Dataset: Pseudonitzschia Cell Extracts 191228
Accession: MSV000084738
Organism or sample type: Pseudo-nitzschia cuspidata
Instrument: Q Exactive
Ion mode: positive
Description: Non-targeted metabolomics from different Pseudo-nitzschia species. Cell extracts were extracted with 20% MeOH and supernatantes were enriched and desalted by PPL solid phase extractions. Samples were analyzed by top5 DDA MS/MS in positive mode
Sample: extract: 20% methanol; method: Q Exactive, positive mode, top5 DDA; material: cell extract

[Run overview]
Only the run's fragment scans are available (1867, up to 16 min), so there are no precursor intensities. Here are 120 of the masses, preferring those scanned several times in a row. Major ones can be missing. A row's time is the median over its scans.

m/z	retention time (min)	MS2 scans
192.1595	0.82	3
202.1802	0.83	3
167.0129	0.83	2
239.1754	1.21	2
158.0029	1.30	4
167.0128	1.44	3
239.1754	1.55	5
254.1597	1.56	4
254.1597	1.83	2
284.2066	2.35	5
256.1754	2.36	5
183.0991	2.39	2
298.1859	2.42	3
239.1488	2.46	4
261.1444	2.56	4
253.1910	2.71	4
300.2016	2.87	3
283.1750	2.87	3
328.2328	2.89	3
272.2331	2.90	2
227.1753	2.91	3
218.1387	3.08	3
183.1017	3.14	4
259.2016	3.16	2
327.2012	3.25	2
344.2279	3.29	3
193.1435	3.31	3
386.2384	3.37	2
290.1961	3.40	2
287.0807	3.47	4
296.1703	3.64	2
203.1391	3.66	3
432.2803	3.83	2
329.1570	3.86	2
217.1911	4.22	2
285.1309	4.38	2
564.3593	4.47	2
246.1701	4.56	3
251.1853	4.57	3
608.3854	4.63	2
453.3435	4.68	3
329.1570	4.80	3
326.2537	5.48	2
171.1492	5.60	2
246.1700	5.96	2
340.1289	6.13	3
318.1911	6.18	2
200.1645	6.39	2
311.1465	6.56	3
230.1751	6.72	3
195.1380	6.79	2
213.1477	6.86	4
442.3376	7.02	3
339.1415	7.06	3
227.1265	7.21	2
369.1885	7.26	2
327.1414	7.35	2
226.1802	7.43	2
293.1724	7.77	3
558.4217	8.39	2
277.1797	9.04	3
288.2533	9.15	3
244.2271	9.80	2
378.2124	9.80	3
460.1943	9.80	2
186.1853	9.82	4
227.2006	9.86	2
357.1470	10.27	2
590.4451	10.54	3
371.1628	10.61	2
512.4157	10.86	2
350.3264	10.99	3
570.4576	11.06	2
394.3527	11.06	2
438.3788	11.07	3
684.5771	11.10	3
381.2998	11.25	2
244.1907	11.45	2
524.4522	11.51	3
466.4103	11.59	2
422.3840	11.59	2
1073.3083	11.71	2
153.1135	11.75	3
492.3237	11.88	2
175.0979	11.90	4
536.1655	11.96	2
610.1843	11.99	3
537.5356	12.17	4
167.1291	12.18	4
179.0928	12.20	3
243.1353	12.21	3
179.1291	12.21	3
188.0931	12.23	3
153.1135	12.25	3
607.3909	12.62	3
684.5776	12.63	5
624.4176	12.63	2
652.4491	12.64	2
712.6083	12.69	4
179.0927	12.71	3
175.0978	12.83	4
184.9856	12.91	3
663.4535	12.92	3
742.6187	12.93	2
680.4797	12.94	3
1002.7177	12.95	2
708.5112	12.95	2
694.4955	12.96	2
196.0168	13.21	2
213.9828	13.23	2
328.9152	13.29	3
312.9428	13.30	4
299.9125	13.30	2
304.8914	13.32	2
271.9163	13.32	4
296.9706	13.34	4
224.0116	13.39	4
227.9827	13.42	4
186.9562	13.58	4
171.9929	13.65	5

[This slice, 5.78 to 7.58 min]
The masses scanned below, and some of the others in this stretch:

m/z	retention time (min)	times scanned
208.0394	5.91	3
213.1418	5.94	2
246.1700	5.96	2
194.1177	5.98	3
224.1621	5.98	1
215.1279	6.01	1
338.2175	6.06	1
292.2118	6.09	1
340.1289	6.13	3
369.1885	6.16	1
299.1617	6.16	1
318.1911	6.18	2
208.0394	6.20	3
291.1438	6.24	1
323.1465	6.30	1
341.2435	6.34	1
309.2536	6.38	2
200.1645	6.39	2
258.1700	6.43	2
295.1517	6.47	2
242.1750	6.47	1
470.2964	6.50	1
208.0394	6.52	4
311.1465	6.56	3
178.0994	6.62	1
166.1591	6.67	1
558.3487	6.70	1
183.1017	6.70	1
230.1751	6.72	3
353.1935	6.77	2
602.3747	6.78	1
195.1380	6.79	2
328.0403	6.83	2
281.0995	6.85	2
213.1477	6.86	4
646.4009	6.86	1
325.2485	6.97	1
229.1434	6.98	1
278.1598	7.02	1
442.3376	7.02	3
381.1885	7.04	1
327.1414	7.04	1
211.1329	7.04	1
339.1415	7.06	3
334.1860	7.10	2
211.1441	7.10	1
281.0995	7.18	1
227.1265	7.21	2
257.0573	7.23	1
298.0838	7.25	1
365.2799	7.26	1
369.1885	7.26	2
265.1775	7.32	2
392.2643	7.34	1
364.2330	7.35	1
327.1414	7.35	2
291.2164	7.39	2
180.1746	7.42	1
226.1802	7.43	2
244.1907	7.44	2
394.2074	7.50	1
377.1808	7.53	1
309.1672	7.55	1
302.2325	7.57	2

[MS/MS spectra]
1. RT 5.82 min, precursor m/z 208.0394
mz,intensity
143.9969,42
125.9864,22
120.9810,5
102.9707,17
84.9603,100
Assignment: Reads as calcium adduct ion (CaC7H10N3O2+). Confidence 0.80.

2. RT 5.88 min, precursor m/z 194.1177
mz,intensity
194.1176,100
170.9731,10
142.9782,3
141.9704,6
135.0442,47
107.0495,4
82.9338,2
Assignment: Composition C11H16NO2+; not identified further. A better scan would help confirm this. Confidence 0.97.
Peak assignments:
  m/z 107.0495 C7H7O+ (loss of C4H9NO)
  m/z 135.0442 C8H7O2+ (loss of C3H9N)
  m/z 194.1176 C11H16NO2+ (precursor)

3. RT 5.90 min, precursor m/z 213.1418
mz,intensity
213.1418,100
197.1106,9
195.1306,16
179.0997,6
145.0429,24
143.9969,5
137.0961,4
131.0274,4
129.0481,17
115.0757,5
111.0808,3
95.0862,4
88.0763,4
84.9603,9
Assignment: Fragments with one fitting formula: 95.0862 C7H11+.

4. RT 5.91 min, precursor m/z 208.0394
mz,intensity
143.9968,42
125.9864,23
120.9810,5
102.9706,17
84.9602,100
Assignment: Reads as calcium adduct ion (CaC7H10N3O2+). Confidence 0.80.

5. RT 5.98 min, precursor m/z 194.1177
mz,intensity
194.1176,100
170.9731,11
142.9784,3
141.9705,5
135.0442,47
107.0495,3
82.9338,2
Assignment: Best ion formula, uncertain: C11H16NO2+. This spectrum alone may not be enough to confirm it. Confidence 0.76.
Peak assignments:
  m/z 107.0495 C7H7O+ (loss of C4H9NO)
  m/z 135.0442 C8H7O2+ (loss of C3H9N)
  m/z 194.1176 C11H16NO2+ (precursor)

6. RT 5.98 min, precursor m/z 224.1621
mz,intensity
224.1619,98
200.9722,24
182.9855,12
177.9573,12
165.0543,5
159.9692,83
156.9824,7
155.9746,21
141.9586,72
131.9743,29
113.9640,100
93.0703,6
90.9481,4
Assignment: Likely inorganic or metal-containing ion. Confidence 0.80.

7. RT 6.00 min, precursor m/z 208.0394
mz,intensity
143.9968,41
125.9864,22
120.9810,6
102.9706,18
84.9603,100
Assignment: Reads as calcium adduct ion (CaC7H10N3O2+). Confidence 0.80.

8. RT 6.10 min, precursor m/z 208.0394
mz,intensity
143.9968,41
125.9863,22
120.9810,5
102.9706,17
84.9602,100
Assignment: Reads as calcium adduct ion (CaC7H10N3O2+). Confidence 0.80.

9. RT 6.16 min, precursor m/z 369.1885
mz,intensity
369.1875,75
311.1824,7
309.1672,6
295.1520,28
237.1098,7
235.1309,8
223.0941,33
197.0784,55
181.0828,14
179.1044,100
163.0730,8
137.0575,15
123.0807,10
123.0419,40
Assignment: C17H30NaO7+; most likely C17H30O7 as [M+Na]+. No structure assigned. Confidence 0.82.
Peak assignments:
  m/z 123.0419 C5H8NaO2+
  m/z 123.0807 C8H11O+
  m/z 137.0575 C6H10NaO2+
  m/z 163.0730 C8H12NaO2+
  m/z 179.1044 C9H16NaO2+
  m/z 197.0784 C8H14NaO4+
  m/z 223.0941 C10H16NaO4+
  m/z 235.1309 C12H20NaO3+
  m/z 237.1098 C11H18NaO4+
  m/z 295.1520 C14H24NaO5+ (loss of C3H6O2)
  m/z 309.1672 C15H26NaO5+ (loss of C2H4O2)
  m/z 369.1875 C17H30NaO7+ (precursor)

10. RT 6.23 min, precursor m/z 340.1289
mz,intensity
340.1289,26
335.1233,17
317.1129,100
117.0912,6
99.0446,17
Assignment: Fragments with one fitting formula: 117.0912 C6H13O2+, 99.0446 C5H7O2+.

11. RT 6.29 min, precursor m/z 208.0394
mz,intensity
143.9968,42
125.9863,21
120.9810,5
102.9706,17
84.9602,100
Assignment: Reads as calcium adduct ion (CaC7H10N3O2+). Confidence 0.80.

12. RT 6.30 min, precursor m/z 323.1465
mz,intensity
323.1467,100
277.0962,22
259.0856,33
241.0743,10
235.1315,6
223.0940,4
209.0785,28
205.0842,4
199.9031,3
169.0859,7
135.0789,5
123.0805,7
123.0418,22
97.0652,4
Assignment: C15H24NaO6+; most likely C15H24O6 as [M+Na]+. No structure assigned. Confidence 0.79.
Peak assignments:
  m/z 97.0652 C6H9O+
  m/z 123.0418 C5H8NaO2+
  m/z 123.0805 C8H11O+
  m/z 135.0789 C7H12NaO+
  m/z 169.0859 C9H13O3+
  m/z 205.0842 C10H14NaO3+
  m/z 209.0785 C9H14NaO4+
  m/z 223.0940 C10H16NaO4+
  m/z 235.1315 C12H20NaO3+ (loss of C3H4O3)
  m/z 323.1467 C15H24NaO6+ (precursor)

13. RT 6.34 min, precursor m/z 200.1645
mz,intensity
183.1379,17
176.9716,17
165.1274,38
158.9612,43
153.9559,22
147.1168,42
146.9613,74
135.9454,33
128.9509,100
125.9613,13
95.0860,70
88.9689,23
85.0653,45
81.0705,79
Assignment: Composition C11H22NO2+; not identified further.

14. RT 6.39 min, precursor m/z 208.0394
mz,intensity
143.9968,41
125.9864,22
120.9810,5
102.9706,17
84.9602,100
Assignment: Reads as calcium adduct ion (CaC7H10N3O2+). Confidence 0.80.

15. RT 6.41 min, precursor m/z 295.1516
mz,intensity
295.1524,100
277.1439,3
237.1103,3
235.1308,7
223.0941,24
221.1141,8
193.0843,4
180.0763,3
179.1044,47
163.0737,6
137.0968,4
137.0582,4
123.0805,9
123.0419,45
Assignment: Tentatively Puromycin aminonucleoside, CN(C)c1ncnc2c1ncn2C1OC(CO)C(N)C1O (C12H18N6O3, [M+H]+). This spectrum alone may not be enough to confirm it. Confidence 0.52.
Peak assignments:
  m/z 123.0805 C8H11O+
  m/z 163.0737 C6H7N6+
  m/z 179.1044 C7H11N6+
  m/z 193.0843 C7H9N6O+
  m/z 223.0941 C8H11N6O2+ (loss of C4H8O)
  m/z 235.1308 C10H15N6O+ (loss of C2H4O2)
  m/z 237.1103 C9H13N6O2+ (loss of C3H6O)
  m/z 295.1524 C12H19N6O3+ (precursor)
Chance of each structure for C12H18N6O3 [M+H]+:
  Puromycin aminonucleoside, CN(C)c1ncnc2c1ncn2C1OC(CO)C(N)C1O 52%
  CN(C)c1ncnc2c1ncn2C1OC(CO)C(O)C1N 3%
  something else 45%

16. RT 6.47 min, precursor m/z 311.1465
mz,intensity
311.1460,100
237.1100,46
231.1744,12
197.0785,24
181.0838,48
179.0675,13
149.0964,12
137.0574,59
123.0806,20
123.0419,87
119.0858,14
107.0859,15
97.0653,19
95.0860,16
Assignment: Best ion formula, uncertain: C14H24NaO6+. This spectrum alone may not be enough to confirm it. Confidence 0.61.
Peak assignments:
  m/z 95.0860 C7H11+
  m/z 97.0653 C6H9O+
  m/z 107.0859 C8H11+
  m/z 119.0858 C9H11+
  m/z 123.0419 C5H8NaO2+
  m/z 123.0806 C8H11O+
  m/z 137.0574 C6H10NaO2+
  m/z 149.0964 C10H13O+
  m/z 179.0675 C8H12NaO3+
  m/z 181.0838 C8H14NaO3+
  m/z 197.0785 C8H14NaO4+
  m/z 237.1100 C11H18NaO4+ (loss of C3H6O2)
  m/z 311.1460 C14H24NaO6+ (precursor)

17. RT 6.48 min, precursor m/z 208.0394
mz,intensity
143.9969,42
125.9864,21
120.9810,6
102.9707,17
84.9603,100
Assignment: Reads as calcium adduct ion (CaC7H10N3O2+). Confidence 0.80.

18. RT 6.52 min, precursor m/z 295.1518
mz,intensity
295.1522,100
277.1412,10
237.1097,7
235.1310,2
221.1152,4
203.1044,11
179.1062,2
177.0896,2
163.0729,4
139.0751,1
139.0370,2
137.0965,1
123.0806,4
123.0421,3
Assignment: Best ion formula, uncertain: C12H19N6O3+. This spectrum alone may not be enough to confirm it. Confidence 0.62.
Peak assignments:
  m/z 123.0806 C8H11O+
  m/z 139.0751 C8H11O2+
  m/z 163.0729 C6H7N6+
  m/z 177.0896 C7H9N6+
  m/z 203.1044 C9H11N6+ (loss of C3H8O3)
  m/z 221.1152 C9H13N6O+ (loss of C3H6O2)
  m/z 235.1310 C10H15N6O+ (loss of C2H4O2)
  m/z 237.1097 C9H13N6O2+ (loss of C3H6O)
  m/z 277.1412 C12H17N6O2+ (loss of H2O)
  m/z 295.1522 C12H19N6O3+ (precursor)
Chance of each structure for C12H18N6O3 [M+H]+:
  Puromycin aminonucleoside, CN(C)c1ncnc2c1ncn2C1OC(CO)C(N)C1O 44%
  CN(C)c1ncnc2c1ncn2C1OC(CO)C(O)C1N 3%
  something else 53%

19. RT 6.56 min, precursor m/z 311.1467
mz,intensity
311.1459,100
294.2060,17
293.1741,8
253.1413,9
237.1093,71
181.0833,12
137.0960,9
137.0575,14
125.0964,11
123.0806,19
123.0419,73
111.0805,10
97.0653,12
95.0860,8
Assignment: Best ion formula, uncertain: C14H24NaO6+. This spectrum alone may not be enough to confirm it. Confidence 0.66.
Peak assignments:
  m/z 95.0860 C7H11+
  m/z 97.0653 C6H9O+
  m/z 111.0805 C7H11O+
  m/z 123.0419 C5H8NaO2+
  m/z 123.0806 C8H11O+
  m/z 125.0964 C8H13O+
  m/z 137.0575 C6H10NaO2+
  m/z 137.0960 C9H13O+
  m/z 181.0833 C8H14NaO3+
  m/z 253.1413 C12H22NaO4+ (loss of C2H2O2)
  m/z 311.1459 C14H24NaO6+ (precursor)

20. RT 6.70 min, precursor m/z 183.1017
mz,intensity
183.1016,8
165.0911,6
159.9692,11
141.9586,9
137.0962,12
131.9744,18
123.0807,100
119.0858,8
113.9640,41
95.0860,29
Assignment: C10H15O3+; most likely C10H14O3 as [M+H]+. No structure assigned. Confidence 0.79.
Peak assignments:
  m/z 95.0860 C7H11+ (loss of C3H4O3)
  m/z 119.0858 C9H11+ (loss of CH2O2 + H2O)
  m/z 123.0807 C8H11O+ (loss of C2H4O2)
  m/z 137.0962 C9H13O+ (loss of CH2O2)
  m/z 165.0911 C10H13O2+ (loss of H2O)
  m/z 183.1016 C10H15O3+ (precursor)

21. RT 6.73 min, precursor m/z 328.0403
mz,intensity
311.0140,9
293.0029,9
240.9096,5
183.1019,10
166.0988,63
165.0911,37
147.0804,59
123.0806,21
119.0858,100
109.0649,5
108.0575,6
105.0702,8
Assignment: Formula candidates: C14H15ClNO4S+, score 0.45. Fragments with one fitting formula: 123.0806 C8H11O+, 119.0858 C9H11+, 109.0649 C7H9O+, 105.0702 C8H9+.

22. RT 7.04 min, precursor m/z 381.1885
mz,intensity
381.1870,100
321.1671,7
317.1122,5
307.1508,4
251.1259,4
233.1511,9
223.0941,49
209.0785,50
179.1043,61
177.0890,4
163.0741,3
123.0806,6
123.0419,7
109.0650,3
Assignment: Neutral losses: C2H4O2 to 321.1671. Fragments with one fitting formula: 123.0806 C8H11O+, 109.0650 C7H9O+.

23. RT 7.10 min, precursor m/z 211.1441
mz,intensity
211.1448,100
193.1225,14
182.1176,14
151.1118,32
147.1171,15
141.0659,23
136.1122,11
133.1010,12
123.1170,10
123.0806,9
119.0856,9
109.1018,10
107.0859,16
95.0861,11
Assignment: Best ion formula, uncertain: C11H19N2O2+. Confidence 0.81.
Peak assignments:
  m/z 95.0861 C7H11+
  m/z 107.0859 C8H11+
  m/z 109.1018 C8H13+
  m/z 119.0856 C9H11+ (loss of C2H8N2O2)
  m/z 123.0806 C8H11O+ (loss of C3H8N2O)
  m/z 123.1170 C9H15+ (loss of C2H4N2O2)
  m/z 133.1010 C10H13+ (loss of CH6N2O2)
  m/z 136.1122 C9H14N+ (loss of C2H5NO2)
  m/z 141.0659 C6H9N2O2+ (loss of C5H10)
  m/z 151.1118 C10H15O+ (loss of CH4N2O)
  m/z 182.1176 C10H16NO2+ (loss of CH3N)
  m/z 211.1448 C11H19N2O2+ (precursor)

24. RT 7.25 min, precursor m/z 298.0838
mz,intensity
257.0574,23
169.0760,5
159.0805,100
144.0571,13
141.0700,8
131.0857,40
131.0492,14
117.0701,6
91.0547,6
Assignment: Formula candidates: C13H17NO5P+, score 0.13; C18H13NNaO2+, score 0.09. Fragments with one fitting formula: 159.0805 C11H11O+, 141.0700 C11H9+, 131.0857 C10H11+, 131.0492 C9H7O+, 117.0701 C9H9+, 91.0547 C7H7+.

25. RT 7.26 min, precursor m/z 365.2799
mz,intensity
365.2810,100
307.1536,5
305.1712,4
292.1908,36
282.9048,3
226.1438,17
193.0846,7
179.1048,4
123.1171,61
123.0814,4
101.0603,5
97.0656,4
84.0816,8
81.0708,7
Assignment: C21H37N2O3+; most likely C21H36N2O3 as [M+H]+. No structure assigned. Confidence 0.80.
Peak assignments:
  m/z 81.0708 C6H9+
  m/z 84.0816 C5H10N+
  m/z 97.0656 C6H9O+
  m/z 101.0603 C5H9O2+
  m/z 123.0814 C8H11O+
  m/z 123.1171 C9H15+
  m/z 226.1438 C12H20NO3+
  m/z 292.1908 C17H26NO3+ (loss of C4H11N)
  m/z 365.2810 C21H37N2O3+ (precursor)

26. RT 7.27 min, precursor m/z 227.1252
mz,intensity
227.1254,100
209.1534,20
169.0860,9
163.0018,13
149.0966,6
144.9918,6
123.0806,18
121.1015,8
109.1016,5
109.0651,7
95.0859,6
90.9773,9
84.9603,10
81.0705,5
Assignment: Best ion formula, uncertain: C10H20NaO4+. This spectrum alone may not be enough to confirm it.

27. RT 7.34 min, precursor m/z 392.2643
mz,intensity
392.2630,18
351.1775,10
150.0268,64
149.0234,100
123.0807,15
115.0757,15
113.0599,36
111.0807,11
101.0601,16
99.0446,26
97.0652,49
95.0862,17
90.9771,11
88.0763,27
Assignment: Best ion formula, uncertain: C19H38NO7+. Another ion of the same compound would help confirm this. Confidence 0.79.
Peak assignments:
  m/z 88.0763 C4H10NO+
  m/z 95.0862 C7H11+
  m/z 97.0652 C6H9O+
  m/z 99.0446 C5H7O2+
  m/z 101.0601 C5H9O2+
  m/z 111.0807 C7H11O+
  m/z 113.0599 C6H9O2+
  m/z 115.0757 C6H11O2+
  m/z 123.0807 C8H11O+
  m/z 149.0234 C8H5O3+
  m/z 392.2630 C19H38NO7+ (precursor)

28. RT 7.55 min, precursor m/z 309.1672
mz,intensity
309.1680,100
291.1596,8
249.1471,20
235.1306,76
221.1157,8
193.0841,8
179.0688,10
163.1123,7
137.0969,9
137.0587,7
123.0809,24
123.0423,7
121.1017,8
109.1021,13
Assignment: Formula candidates: C15H26NaO5+, score 0.37. Neutral losses: C2H4O2 to 249.1471. Fragments with one fitting formula: 137.0969 C9H13O+, 123.0809 C8H11O+, 121.1017 C9H13+.

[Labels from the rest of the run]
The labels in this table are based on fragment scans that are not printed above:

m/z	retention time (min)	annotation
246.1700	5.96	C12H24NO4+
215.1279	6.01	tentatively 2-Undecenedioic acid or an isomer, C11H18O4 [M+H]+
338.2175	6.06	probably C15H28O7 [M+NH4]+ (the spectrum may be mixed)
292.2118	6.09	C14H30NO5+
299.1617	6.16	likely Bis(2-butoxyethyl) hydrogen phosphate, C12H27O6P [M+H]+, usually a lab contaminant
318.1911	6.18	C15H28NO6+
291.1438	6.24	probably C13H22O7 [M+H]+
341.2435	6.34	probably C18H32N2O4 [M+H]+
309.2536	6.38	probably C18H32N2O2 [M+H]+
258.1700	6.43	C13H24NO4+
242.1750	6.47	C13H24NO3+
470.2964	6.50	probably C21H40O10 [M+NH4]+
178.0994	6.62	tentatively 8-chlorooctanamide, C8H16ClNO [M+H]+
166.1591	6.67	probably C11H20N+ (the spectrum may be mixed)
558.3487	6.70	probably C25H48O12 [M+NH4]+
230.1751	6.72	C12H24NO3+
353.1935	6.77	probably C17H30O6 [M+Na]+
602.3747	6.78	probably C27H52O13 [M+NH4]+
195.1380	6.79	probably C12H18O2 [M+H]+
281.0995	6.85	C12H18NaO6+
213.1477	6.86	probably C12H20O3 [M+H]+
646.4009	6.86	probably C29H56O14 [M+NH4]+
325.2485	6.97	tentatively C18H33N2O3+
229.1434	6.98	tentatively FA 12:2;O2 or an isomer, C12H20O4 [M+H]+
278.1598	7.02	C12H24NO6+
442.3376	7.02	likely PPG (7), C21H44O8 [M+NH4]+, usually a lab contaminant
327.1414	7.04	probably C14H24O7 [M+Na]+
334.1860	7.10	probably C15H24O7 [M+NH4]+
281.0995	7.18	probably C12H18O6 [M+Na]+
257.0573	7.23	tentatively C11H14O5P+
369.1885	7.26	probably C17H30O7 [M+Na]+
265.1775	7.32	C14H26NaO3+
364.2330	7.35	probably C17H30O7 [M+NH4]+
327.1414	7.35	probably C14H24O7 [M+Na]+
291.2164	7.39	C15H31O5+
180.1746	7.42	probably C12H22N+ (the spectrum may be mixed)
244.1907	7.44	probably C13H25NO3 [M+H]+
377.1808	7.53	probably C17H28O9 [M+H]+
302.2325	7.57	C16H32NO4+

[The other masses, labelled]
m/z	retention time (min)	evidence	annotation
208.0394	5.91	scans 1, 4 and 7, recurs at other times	probably a calcium adduct ion (perhaps background, or a peak's tail)
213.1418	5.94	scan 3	unlabelled
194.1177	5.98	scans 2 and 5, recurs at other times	probably C11H16NO2+ (perhaps background, or a peak's tail)
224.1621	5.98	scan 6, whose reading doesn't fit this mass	unlabelled
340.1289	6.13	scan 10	unlabelled
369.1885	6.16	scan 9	probably C17H30O7 [M+Na]+
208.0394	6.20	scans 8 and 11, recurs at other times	probably a calcium adduct ion (perhaps background, or a peak's tail)
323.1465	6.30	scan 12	probably C15H24O6 [M+Na]+
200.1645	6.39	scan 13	probably C11H22NO2+
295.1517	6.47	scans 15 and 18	tentatively Puromycin aminonucleoside, C12H18N6O3 [M+H]+
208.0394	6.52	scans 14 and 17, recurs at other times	probably a calcium adduct ion (perhaps background, or a peak's tail)
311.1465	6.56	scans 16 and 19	tentatively C14H24NaO6+
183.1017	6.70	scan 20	probably C10H14O3 [M+H]+
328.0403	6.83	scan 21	unlabelled
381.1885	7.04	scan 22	unlabelled
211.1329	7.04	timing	probably [M+H-H2O]+ of the molecule that gives 229.1434 (tentatively FA 12:2;O2 or an isomer)
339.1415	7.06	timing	probably [M+Na]+ of the molecule that gives 334.1860 (C15H24O7)
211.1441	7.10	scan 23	tentatively C11H19N2O2+
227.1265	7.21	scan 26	tentatively C10H20NaO4+
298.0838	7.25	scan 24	unlabelled
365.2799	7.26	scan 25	probably C21H36N2O3 [M+H]+
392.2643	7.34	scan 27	tentatively C19H38NO7+
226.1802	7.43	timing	probably [M+H-H2O]+ of the molecule that gives 244.1907 (C13H25NO3)
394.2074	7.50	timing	probably [M+NH4]+ of the molecule that gives 377.1808 (C17H28O9)
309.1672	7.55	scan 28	unlabelled

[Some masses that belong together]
- At 6.98 min, 2 masses probably come from one molecule, tentatively FA 12:2;O2 or an isomer (C12H20O4): 229.1434 [M+H]+ and 211.1329 [M+H-H2O]+.
- At 7.10 min, 2 masses probably come from one molecule, C15H24O7: 334.1860 [M+NH4]+ and 339.1415 [M+Na]+.
- At 7.44 min, 2 masses probably come from one molecule, C13H25NO3: 244.1907 [M+H]+ and 226.1802 [M+H-H2O]+.
- At 7.53 min, 2 masses probably come from one molecule, C17H28O9: 377.1808 [M+H]+ and 394.2074 [M+NH4]+.